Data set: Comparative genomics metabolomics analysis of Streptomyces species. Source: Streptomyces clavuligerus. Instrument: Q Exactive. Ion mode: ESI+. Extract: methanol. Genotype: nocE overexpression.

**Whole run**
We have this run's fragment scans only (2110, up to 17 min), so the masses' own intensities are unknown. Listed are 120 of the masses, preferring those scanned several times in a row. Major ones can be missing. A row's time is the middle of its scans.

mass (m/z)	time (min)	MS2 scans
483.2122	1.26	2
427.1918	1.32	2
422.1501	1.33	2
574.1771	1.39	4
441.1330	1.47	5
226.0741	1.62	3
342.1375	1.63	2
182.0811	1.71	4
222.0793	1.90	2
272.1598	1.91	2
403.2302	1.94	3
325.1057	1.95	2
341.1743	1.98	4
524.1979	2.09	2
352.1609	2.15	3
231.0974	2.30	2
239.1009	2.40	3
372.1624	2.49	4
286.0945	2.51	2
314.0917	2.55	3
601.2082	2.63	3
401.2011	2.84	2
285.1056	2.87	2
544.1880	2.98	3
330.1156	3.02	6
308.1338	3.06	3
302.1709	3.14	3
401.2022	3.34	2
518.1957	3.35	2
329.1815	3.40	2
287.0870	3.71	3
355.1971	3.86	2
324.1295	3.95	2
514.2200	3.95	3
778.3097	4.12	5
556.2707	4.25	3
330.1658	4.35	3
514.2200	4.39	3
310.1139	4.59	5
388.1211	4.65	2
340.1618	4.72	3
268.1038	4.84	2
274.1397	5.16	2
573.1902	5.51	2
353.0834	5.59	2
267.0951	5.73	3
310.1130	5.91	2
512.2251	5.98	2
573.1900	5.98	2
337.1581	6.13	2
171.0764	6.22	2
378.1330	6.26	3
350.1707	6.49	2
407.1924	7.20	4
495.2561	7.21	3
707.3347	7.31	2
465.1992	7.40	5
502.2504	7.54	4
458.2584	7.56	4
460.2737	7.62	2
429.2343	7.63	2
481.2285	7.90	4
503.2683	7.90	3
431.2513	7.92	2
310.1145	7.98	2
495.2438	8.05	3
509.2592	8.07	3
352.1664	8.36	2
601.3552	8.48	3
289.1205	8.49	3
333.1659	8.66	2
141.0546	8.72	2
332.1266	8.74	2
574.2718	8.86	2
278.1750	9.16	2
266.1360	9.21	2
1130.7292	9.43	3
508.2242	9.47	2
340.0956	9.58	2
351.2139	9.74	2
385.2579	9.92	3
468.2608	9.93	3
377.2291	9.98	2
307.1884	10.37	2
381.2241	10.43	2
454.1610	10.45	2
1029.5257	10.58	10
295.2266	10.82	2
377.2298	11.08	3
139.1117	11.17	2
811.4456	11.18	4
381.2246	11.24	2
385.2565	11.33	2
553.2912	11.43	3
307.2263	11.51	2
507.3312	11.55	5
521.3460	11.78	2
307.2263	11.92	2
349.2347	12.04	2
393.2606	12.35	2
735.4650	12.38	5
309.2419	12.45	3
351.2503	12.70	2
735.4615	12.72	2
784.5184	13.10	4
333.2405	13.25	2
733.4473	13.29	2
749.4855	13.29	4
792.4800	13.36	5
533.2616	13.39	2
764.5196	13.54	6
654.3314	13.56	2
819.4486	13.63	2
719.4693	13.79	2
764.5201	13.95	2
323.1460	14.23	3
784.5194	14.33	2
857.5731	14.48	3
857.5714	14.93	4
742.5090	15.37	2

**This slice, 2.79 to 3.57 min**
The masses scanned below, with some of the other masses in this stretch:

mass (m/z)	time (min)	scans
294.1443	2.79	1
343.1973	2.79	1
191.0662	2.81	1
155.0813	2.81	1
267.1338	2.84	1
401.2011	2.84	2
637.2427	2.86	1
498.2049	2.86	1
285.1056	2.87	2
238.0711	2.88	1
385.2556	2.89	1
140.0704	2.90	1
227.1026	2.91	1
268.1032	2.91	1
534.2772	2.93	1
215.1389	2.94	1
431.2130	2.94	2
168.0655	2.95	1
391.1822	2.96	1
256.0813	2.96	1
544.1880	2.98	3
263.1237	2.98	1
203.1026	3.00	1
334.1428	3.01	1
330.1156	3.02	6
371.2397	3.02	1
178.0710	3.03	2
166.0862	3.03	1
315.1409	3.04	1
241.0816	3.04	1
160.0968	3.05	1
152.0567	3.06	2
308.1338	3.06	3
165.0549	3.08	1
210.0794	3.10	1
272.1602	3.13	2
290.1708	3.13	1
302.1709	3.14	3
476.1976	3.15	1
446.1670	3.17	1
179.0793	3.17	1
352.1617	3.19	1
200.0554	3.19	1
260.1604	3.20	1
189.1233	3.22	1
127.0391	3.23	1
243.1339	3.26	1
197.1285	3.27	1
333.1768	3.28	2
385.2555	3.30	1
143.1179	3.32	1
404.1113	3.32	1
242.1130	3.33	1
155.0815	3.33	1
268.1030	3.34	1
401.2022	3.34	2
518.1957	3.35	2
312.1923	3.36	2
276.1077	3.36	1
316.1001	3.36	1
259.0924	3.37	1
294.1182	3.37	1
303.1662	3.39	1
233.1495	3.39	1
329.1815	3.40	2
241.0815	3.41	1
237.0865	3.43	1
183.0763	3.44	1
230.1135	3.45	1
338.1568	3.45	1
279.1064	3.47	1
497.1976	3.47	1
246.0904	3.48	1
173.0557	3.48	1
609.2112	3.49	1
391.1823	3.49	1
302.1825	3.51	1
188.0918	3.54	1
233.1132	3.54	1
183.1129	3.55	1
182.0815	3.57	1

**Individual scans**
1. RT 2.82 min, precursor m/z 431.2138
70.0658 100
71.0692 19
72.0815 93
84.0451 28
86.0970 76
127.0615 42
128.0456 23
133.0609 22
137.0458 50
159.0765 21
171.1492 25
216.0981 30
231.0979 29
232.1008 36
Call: By mass alone: 171.1492 C9H19N2O+, 159.0765 C6H11N2O3+, 137.0458 C5H5N4O+, 86.0970 C5H12N+, 84.0451 C4H6NO+, 70.0658 C4H8N+. Commonly read as 86.0970 (leucine or isoleucine immonium), 84.0451 (glutamate or glutamine fragment), 70.0658 (proline immonium), though other structures fit. No confident formula. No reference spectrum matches.

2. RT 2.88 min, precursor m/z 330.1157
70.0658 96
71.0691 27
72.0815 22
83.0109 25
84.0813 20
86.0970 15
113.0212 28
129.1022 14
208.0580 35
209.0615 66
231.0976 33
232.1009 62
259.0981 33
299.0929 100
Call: Composition C12H21NNaO8+; not identified further. This scan alone may not settle the call.

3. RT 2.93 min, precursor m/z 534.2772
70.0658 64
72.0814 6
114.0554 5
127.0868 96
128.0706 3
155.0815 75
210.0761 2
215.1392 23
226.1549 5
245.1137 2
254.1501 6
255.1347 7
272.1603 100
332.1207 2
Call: By mass alone: 155.0815 C7H11N2O2+, 127.0868 C6H11N2O+, 72.0814 C4H10N+, 70.0658 C4H8N+. Commonly read as 70.0658 (proline immonium), though other structures fit. Formula candidates: C22H40N5O10+ 0.10. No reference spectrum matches.

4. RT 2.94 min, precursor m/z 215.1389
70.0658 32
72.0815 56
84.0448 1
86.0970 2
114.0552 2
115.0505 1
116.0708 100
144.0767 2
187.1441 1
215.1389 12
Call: [M+H]+ of C10H18N2O3; probably Valylproline, CC(C)C(N)C(=O)N1CCCC1C(=O)O or a near isomer.
Peak formulas, by exact mass:
  215.1389 C10H19N2O3+ precursor
  116.0708 C5H10NO2+
  72.0815 C4H10N+
  70.0658 C4H8N+

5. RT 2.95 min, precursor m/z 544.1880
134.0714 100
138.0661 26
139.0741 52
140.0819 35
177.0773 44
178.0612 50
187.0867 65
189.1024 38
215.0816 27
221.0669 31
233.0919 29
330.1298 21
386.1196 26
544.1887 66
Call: By mass alone: 140.0819 C6H10N3O+, 138.0661 C6H8N3O+, 134.0714 C7H8N3+. Formula candidates: C21H30N5O12+ 0.16. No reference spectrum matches.

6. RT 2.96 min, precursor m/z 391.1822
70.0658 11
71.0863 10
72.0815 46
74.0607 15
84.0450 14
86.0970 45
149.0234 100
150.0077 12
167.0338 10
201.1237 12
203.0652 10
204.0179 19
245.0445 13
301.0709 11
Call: Ion C15H27N4O8+, likely [M+H]+ of C15H26N4O8; structure open. This scan alone may not settle the call.
Peak formulas, by exact mass:
  201.1237 C9H17N2O3+
  167.0338 C8H7O4+
  149.0234 C8H5O3+
  86.0970 C5H12N+
  84.0450 C4H6NO+
  74.0607 C3H8NO+
  72.0815 C4H10N+
  71.0863 C5H11+
  70.0658 C4H8N+

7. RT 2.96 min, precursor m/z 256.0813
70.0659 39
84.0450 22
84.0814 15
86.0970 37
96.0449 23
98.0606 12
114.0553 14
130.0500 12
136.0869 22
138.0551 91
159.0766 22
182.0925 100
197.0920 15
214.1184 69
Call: Composition C11H14NO6+; not identified further. This scan alone may not settle the call.

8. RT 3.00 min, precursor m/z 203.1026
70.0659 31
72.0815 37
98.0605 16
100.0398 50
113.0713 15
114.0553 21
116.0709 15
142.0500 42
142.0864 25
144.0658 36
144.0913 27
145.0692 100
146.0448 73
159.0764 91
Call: Tentative composition C8H15N2O4+.
Peak formulas, by exact mass:
  159.0764 C6H11N2O3+
  146.0448 C5H8NO4+
  144.0658 C6H10NO3+
  142.0864 C7H12NO2+
  142.0500 C6H8NO3+
  116.0709 C5H10NO2+
  114.0553 C5H8NO2+
  113.0713 C5H9N2O+
  100.0398 C4H6NO2+
  98.0605 C5H8NO+
  72.0815 C4H10N+
  70.0659 C4H8N+

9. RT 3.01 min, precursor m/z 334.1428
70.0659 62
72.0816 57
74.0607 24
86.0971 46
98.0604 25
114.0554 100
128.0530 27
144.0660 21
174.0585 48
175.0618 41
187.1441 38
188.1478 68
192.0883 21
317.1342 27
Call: Tentative composition C13H24N3O5S+.
Peak formulas, by exact mass:
  188.1478 C10H22NS+
  187.1441 C9H19N2O2+
  174.0585 C7H12NO2S+
  144.0660 C6H10NO3+
  128.0530 C6H10NS+
  114.0554 C5H8NO2+
  98.0604 C5H8NO+
  86.0971 C5H12N+
  74.0607 C3H8NO+
  72.0816 C4H10N+
  70.0659 C4H8N+

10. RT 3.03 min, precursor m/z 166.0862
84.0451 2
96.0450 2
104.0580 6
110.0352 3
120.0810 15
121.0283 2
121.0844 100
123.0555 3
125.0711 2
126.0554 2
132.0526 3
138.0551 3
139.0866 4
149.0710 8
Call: Composition C9H12NO2+; not identified further. Much of the strong signal is not assigned to this ion.

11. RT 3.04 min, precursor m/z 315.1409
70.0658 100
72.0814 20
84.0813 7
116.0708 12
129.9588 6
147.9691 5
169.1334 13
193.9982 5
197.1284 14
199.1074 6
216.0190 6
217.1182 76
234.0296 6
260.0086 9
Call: By mass alone: 116.0708 C5H10NO2+, 84.0813 C5H10N+, 72.0814 C4H10N+, 70.0658 C4H8N+. Commonly read as 70.0658 (proline immonium), though other structures fit. No confident formula. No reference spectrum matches.

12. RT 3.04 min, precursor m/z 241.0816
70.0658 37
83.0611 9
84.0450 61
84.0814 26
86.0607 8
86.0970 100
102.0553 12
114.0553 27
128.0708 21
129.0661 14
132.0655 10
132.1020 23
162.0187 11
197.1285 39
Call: Tentative composition C10H13N2O5+. Another ion of the same compound would help confirm this.
Peak formulas, by exact mass:
  132.0655 C5H10NO3+
  129.0661 C5H9N2O2+
  128.0708 C6H10NO2+
  114.0553 C5H8NO2+
  102.0553 C4H8NO2+
  86.0607 C4H8NO+
  84.0814 C5H10N+
  84.0450 C4H6NO+
  83.0611 C4H7N2+
  70.0658 C4H8N+

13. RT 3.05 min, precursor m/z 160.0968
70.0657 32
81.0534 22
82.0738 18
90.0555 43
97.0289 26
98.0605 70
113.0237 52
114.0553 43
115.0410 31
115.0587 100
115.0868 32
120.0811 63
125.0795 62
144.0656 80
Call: Ion C7H14NO3+, likely [M+H]+ of C7H13NO3; structure open. Much of the strong signal is not assigned to this ion.

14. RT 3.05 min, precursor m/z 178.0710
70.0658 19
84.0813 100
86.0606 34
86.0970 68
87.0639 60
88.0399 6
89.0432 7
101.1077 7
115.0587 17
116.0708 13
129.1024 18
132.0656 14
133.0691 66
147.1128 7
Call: Ion C6H12NO5+, likely [M+H]+ of C6H11NO5; structure open.
Peak formulas, by exact mass:
  132.0656 C5H10NO3+
  116.0708 C5H10NO2+
  88.0399 C3H6NO2+
  86.0606 C4H8NO+
  70.0658 C4H8N+

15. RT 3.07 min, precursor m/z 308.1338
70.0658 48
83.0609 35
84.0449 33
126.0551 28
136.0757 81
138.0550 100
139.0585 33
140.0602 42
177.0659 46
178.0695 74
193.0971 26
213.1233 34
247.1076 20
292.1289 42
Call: Composition C12H22NO8+; not identified further. This scan alone may not settle the call.

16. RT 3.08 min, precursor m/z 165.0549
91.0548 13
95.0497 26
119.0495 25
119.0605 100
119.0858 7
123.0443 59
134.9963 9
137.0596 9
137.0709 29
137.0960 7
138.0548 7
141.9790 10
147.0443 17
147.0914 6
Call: Losses from the precursor: H2O to 147.0443, C2H2O to 123.0443, CH2O2 to 119.0495, C2H2O3 to 91.0548. By mass alone: 123.0443 C7H7O2+, 119.0605 C7H7N2+, 95.0497 C6H7O+, 91.0548 C7H7+. No confident formula. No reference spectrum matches.

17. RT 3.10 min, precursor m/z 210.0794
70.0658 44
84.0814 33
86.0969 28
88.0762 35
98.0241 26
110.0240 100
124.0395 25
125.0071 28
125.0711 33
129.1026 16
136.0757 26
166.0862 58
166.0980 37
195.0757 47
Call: [M+H]+ of C7H15NO4S; a weak lead is 3[N-Morpholino]propane sulfonic acid, O=S(=O)(O)CCCN1CCOCC1 or something close to it. This scan alone may not settle the call.
Candidates for C7H15NO4S [M+H]+, with the chance of each:
  3[N-Morpholino]propane sulfonic acid, O=S(=O)(O)CCCN1CCOCC1 24%
  none of these 76%
Peak formulas, by exact mass:
  124.0395 C6H6NO2+
  110.0240 C5H4NO2+
  98.0241 C4H4NO2+
  88.0762 C4H10NO+
  86.0969 C5H12N+
  84.0814 C5H10N+
  70.0658 C4H8N+

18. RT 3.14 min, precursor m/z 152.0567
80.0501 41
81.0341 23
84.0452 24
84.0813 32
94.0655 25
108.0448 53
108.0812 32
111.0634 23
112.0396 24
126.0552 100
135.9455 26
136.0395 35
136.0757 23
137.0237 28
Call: Tentative composition C5H6N5O+. This scan alone may not settle the call. Much of the strong signal is not assigned to this ion.

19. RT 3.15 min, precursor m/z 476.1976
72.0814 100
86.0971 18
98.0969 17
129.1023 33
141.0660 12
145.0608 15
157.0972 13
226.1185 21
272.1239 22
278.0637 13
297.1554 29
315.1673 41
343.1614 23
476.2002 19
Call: Ion C18H30N5O10+, likely [M+H]+ of C18H29N5O10; structure open.
Peak formulas, by exact mass:
  476.2002 C18H30N5O10+ precursor
  315.1673 C13H23N4O5+
  297.1554 C12H25O8+
  278.0637 C10H14O9+•
  272.1239 C11H18N3O5+
  226.1185 C10H16N3O3+
  157.0972 C7H13N2O2+
  145.0608 C5H9N2O3+
  141.0660 C6H9N2O2+
  129.1023 C6H13N2O+
  98.0969 C6H12N+
  86.0971 C5H12N+
  72.0814 C4H10N+

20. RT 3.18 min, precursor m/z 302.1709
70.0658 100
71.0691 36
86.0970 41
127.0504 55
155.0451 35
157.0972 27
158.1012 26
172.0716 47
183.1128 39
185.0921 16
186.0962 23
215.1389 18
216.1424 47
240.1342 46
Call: Ion C13H24N3O5+, likely [M+H]+ of C13H23N3O5; structure open.
Peak formulas, by exact mass:
  240.1342 C11H18N3O3+
  215.1389 C10H19N2O3+
  185.0921 C8H13N2O3+
  183.1128 C9H15N2O2+
  172.0716 C6H10N3O3+
  157.0972 C7H13N2O2+
  155.0451 C6H7N2O3+
  127.0504 C5H7N2O2+
  86.0970 C5H12N+
  70.0658 C4H8N+

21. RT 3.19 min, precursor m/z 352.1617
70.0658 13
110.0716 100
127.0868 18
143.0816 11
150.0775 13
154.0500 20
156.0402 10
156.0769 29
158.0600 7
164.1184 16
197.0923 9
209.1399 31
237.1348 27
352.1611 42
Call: Tentative composition C15H22N5O5+.
Candidates for C15H23N5O6 [M+H-H2O]+, with the chance of each:
  CC(C)C(NC(=O)C(N)CC(=O)O)C(=O)NC(Cc1cnc[nH]1)C(=O)O 20%
  none of these 80%
Peak formulas, by exact mass:
  352.1611 C15H22N5O5+ precursor
  237.1348 C11H17N4O2+
  209.1399 C10H17N4O+
  197.0923 C9H13N2O3+
  164.1184 C9H14N3+
  158.0600 C10H8NO+
  156.0769 C6H10N3O2+
  156.0402 C5H6N3O3+
  154.0500 C7H8NO3+
  150.0775 C6H8N5+
  143.0816 C6H11N2O2+
  127.0868 C6H11N2O+
  110.0716 C5H8N3+
  70.0658 C4H8N+

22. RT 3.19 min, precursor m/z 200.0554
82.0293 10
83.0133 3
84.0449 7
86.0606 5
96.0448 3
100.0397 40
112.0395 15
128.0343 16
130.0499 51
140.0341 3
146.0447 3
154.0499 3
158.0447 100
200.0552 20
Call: Composition C8H10NO5+; not identified further.
Candidates, with the chance of each:
  Clavulanic acid, O=C(O)C1C(=CCO)OC2CC(=O)N21 as [M+H]+ 13%
  2-(2-oxopropanoylamino)pentanedioic acid, CC(=O)C(=O)NC(CCC(=O)O)C(=O)O as [M+H-H2O]+ 11%
  CC(=O)NC1=CC(C(O)C=O)OC1=O as [M+H]+ 4%
  none of these 72%
Peak formulas, by exact mass:
  200.0552 C8H10NO5+ precursor
  158.0447 C6H8NO4+
  130.0499 C5H8NO3+
  128.0343 C5H6NO3+
  112.0395 C5H6NO2+
  100.0397 C4H6NO2+
  86.0606 C4H8NO+
  84.0449 C4H6NO+
  82.0293 C4H4NO+

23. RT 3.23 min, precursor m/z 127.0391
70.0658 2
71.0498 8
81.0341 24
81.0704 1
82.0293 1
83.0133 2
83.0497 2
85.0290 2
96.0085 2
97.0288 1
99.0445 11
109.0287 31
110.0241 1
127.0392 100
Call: Composition C6H7O3+; not identified further.
Peak formulas, by exact mass:
  127.0392 C6H7O3+ precursor
  109.0287 C6H5O2+
  99.0445 C5H7O2+
  97.0288 C5H5O2+
  85.0290 C4H5O2+
  83.0497 C5H7O+
  83.0133 C4H3O2+
  81.0341 C5H5O+
  71.0498 C4H7O+

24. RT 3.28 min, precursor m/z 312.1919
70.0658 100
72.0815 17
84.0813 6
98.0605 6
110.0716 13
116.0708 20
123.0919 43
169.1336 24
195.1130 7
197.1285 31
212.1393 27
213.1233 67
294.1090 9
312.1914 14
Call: Val-pro-pro, CC(C)C(N)C(=O)N1CCCC1C(=O)N1CCCC1C(=O)O or a close isomer (C15H25N3O4, [M+H]+).
Peak formulas, by exact mass:
  312.1914 C15H26N3O4+ precursor
  213.1233 C10H17N2O3+
  212.1393 C10H18N3O2+
  197.1285 C10H17N2O2+
  195.1130 C10H15N2O2+
  169.1336 C9H17N2O+
  123.0919 C7H11N2+
  116.0708 C5H10NO2+
  110.0716 C5H8N3+
  98.0605 C5H8NO+
  84.0813 C5H10N+
  72.0815 C4H10N+
  70.0658 C4H8N+

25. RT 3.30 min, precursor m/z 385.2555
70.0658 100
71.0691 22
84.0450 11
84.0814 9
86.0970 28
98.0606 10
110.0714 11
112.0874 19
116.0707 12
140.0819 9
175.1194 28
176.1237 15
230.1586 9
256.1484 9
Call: Level 3: C17H32N6O4 | [M+H]+ | CCC(C)C(N)C(=O)N1CCCC1C(=O)NC(CCCN=C(N)N)C(=O)O or isomer.
Peak formulas, by exact mass:
  175.1194 C6H15N4O2+
  140.0819 C6H10N3O+
  116.0707 C5H10NO2+
  112.0874 C5H10N3+
  110.0714 C5H8N3+
  98.0606 C5H8NO+
  86.0970 C5H12N+
  84.0814 C5H10N+
  84.0450 C4H6NO+
  70.0658 C4H8N+

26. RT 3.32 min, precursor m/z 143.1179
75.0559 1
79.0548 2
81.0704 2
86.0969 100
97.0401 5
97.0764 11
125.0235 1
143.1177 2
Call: Composition C7H15N2O+; not identified further.
Peak formulas, by exact mass:
  143.1177 C7H15N2O+ precursor
  97.0764 C5H9N2+
  86.0969 C5H12N+

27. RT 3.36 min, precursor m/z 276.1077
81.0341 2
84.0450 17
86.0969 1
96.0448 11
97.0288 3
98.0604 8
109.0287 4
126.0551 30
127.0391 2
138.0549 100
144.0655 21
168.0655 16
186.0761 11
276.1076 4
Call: Composition C11H18NO7+; not identified further.
Peak formulas, by exact mass:
  276.1076 C11H18NO7+ precursor
  186.0761 C8H12NO4+
  168.0655 C8H10NO3+
  144.0655 C6H10NO3+
  138.0549 C7H8NO2+
  126.0551 C6H8NO2+
  109.0287 C6H5O2+
  98.0604 C5H8NO+
  96.0448 C5H6NO+
  84.0450 C4H6NO+

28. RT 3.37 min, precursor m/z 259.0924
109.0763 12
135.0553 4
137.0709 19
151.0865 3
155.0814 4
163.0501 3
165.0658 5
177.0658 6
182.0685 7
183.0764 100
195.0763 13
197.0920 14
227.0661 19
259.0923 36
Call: Ion C10H15N2O6+, likely [M+H]+ of C10H14N2O6; structure open.
Peak formulas, by exact mass:
  259.0923 C10H15N2O6+ precursor
  227.0661 C9H11N2O5+
  197.0920 C9H13N2O3+
  195.0763 C9H11N2O3+
  183.0764 C8H11N2O3+
  177.0658 C9H9N2O2+
  165.0658 C8H9N2O2+
  155.0814 C7H11N2O2+
  137.0709 C7H9N2O+
  109.0763 C6H9N2+

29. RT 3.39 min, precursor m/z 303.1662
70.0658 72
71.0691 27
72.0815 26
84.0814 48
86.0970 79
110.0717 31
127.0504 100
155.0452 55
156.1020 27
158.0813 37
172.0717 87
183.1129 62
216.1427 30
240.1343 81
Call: Ion C12H23N4O5+, likely [M+H]+ of C12H22N4O5; structure open.
Candidates for C12H22N4O5 [M+H]+, with the chance of each:
  Gly-Asn-Ile, CCC(C)C(NC(=O)C(CC(N)=O)NC(=O)CN)C(=O)O 26%
  Neuromedin B (1-3), CC(C)CC(NC(=O)C(CC(N)=O)NC(=O)CN)C(=O)O 3%
  none of these 71%
Peak formulas, by exact mass:
  240.1343 C11H18N3O3+
  183.1129 C9H15N2O2+
  172.0717 C6H10N3O3+
  158.0813 C7H12NO3+
  156.1020 C8H14NO2+
  155.0452 C6H7N2O3+
  127.0504 C5H7N2O2+
  110.0717 C5H8N3+
  86.0970 C5H12N+
  84.0814 C5H10N+
  72.0815 C4H10N+
  70.0658 C4H8N+

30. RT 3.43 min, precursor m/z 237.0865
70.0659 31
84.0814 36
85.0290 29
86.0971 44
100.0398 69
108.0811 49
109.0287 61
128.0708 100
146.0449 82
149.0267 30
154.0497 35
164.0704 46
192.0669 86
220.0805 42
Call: Tentative composition C11H13N2O4+.
Peak formulas, by exact mass:
  192.0669 C10H10NO3+
  164.0704 C9H10NO2+
  154.0497 C7H8NO3+
  146.0449 C5H8NO4+
  128.0708 C6H10NO2+
  109.0287 C6H5O2+
  108.0811 C7H10N+
  100.0398 C4H6NO2+
  85.0290 C4H5O2+
  84.0814 C5H10N+
  70.0659 C4H8N+

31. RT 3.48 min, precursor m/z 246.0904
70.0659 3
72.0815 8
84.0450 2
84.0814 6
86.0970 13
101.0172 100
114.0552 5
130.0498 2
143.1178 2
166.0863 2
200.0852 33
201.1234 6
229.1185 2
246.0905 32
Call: Ion C9H16N3O3S+, likely [M+H]+ of C9H15N3O3S; structure open.
Candidates for C9H15N3O3S [M+H]+, with the chance of each:
  CC(C)C(NC(=O)C1CSC(N)=N1)C(=O)O (in silico) 21%
  none of these 79%
Peak formulas, by exact mass:
  246.0905 C9H16N3O3S+ precursor
  200.0852 C8H14N3OS+
  114.0552 C5H8NO2+
  101.0172 C3H5N2S+
  86.0970 C5H12N+
  84.0814 C5H10N+
  72.0815 C4H10N+

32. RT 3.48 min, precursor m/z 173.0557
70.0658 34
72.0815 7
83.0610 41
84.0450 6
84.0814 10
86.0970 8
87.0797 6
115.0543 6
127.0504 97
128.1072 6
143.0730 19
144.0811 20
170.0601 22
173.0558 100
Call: Ion C6H9N2O4+, likely [M+H]+ of C6H8N2O4; structure open. Likely class: Carboxylic acids and derivatives.
Peak formulas, by exact mass:
  173.0558 C6H9N2O4+ precursor
  127.0504 C5H7N2O2+
  84.0450 C4H6NO+
  83.0610 C4H7N2+
  70.0658 C4H8N+

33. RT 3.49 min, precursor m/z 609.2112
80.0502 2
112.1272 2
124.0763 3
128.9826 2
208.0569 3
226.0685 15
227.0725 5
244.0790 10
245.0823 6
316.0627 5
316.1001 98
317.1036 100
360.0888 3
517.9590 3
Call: Composition C22H38N2NaO16+; not identified further. Likely class: Organooxygen compounds.
Peak formulas, by exact mass:
  317.1036 C17H17O6+
  316.1001 C11H19NNaO8+
  245.0823 C14H13O4+
  244.0790 C8H15NNaO6+
  226.0685 C8H13NNaO5+

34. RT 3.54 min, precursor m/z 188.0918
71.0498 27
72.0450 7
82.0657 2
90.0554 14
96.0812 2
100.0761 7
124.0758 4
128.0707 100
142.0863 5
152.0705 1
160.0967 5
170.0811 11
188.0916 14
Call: Composition C8H14NO4+; not identified further.
Peak formulas, by exact mass:
  188.0916 C8H14NO4+ precursor
  170.0811 C8H12NO3+
  160.0967 C7H14NO3+
  142.0863 C7H12NO2+
  128.0707 C6H10NO2+
  100.0761 C5H10NO+
  90.0554 C3H8NO2+
  72.0450 C3H6NO+
  71.0498 C4H7O+

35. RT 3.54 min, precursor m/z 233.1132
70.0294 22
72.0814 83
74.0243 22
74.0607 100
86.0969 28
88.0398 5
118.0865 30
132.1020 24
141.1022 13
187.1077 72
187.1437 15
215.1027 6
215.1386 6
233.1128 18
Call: Ion C9H17N2O5+, likely [M+H]+ of C9H16N2O5; structure open.
Peak formulas, by exact mass:
  233.1128 C9H17N2O5+ precursor
  215.1027 C9H15N2O4+
  187.1077 C8H15N2O3+
  141.1022 C7H13N2O+
  132.1020 C6H14NO2+
  118.0865 C5H12NO2+
  88.0398 C3H6NO2+
  86.0969 C5H12N+
  74.0607 C3H8NO+
  74.0243 C2H4NO2+
  72.0814 C4H10N+
  70.0294 C3H4NO+

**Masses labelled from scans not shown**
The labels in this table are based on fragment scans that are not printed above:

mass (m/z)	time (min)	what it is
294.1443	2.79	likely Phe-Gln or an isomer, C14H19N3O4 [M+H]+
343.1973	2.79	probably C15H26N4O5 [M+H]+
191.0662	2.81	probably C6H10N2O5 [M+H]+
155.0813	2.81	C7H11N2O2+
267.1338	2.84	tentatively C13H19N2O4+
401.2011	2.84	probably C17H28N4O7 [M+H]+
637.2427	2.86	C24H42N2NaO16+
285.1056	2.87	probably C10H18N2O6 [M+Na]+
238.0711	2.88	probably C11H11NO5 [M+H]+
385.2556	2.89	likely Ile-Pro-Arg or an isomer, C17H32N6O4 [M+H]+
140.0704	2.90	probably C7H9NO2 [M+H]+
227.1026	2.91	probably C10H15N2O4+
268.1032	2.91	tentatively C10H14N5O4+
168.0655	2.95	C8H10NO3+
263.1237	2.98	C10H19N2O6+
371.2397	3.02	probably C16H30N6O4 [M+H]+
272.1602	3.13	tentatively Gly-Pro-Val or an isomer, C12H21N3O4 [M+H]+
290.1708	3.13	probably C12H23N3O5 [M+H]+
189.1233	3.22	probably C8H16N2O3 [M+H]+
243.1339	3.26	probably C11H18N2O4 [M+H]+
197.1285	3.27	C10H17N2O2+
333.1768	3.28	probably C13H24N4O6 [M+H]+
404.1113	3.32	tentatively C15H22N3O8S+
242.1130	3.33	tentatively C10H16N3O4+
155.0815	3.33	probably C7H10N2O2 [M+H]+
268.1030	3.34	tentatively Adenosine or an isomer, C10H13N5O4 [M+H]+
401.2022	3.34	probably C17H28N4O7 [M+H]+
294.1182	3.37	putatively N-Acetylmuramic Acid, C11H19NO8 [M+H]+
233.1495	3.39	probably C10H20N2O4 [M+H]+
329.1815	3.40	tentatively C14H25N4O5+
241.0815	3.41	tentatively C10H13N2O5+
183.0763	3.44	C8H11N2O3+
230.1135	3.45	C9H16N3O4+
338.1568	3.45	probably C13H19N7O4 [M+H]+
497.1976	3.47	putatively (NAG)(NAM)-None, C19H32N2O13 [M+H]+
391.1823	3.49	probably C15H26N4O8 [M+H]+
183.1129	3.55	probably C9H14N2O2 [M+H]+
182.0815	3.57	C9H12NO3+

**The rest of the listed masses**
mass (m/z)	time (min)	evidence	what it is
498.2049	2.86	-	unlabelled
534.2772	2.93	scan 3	unlabelled
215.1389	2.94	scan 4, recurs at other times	likely Valylproline or an isomer, C10H18N2O3 [M+H]+ (perhaps background, or a peak's tail)
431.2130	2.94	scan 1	unlabelled
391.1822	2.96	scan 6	probably C15H26N4O8 [M+H]+
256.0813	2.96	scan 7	probably C11H14NO6+
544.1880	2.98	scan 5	unlabelled
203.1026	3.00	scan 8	tentatively C8H15N2O4+
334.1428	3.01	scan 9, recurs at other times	tentatively C13H24N3O5S+ (perhaps background, or a peak's tail)
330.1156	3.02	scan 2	probably C12H21NNaO8+
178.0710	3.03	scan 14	probably C6H11NO5 [M+H]+
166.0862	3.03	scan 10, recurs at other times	probably C9H12NO2+ (the spectrum may be mixed) (perhaps background, or a peak's tail)
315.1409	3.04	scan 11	unlabelled
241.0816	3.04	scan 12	tentatively C10H13N2O5+
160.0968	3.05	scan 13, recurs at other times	probably C7H13NO3 [M+H]+ (the spectrum may be mixed) (perhaps background, or a peak's tail)
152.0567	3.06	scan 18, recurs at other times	tentatively C5H6N5O+ (the spectrum may be mixed) (perhaps background, or a peak's tail)
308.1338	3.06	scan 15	probably C12H22NO8+
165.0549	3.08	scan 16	unlabelled
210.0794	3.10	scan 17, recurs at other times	tentatively 3[N-Morpholino]propane sulfonic acid or an isomer, C7H15NO4S [M+H]+, usually a lab contaminant (perhaps background, or a peak's tail)
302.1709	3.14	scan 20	probably C13H23N3O5 [M+H]+
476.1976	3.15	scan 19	probably C18H29N5O10 [M+H]+
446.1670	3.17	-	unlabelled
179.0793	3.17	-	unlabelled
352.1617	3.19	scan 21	tentatively C15H22N5O5+
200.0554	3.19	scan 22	C8H10NO5+
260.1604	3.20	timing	probably [M+NH4]+ of the molecule that gives 243.1339 (C11H18N2O4)
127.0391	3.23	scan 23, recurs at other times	C6H7O3+ (perhaps background, or a peak's tail)
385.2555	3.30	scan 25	tentatively CCC(C)C(N)C(=O)N1CCCC1C(=O)NC(CCCN=C(N)N)C(=O)O or an isomer, C17H32N6O4 [M+H]+
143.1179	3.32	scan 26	C7H15N2O+
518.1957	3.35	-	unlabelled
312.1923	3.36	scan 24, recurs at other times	Val-pro-pro or an isomer, C15H25N3O4 [M+H]+ (perhaps background, or a peak's tail)
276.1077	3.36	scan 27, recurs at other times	C11H18NO7+ (perhaps background, or a peak's tail)
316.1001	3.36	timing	probably [M+Na]+ of the molecule that gives 294.1182 (putatively N-Acetylmuramic Acid)
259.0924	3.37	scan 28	probably C10H14N2O6 [M+H]+
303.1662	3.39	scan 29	probably C12H22N4O5 [M+H]+
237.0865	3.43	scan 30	tentatively C11H13N2O4+
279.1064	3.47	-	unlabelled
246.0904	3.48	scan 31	probably C9H15N3O3S [M+H]+
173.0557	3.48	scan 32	probably C6H8N2O4 [M+H]+
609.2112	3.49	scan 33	C22H38N2NaO16+
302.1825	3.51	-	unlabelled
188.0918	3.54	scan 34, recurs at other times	C8H14NO4+ (perhaps background, or a peak's tail)
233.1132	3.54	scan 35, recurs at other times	probably C9H16N2O5 [M+H]+ (perhaps background, or a peak's tail)

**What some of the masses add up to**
- At 3.26 min, 2 masses probably come from one molecule, C11H18N2O4: 243.1339 [M+H]+ and 260.1604 [M+NH4]+.
- At 3.37 min, 2 masses probably come from one molecule, putatively N-Acetylmuramic Acid (C11H19NO8): 294.1182 [M+H]+ and 316.1001 [M+Na]+.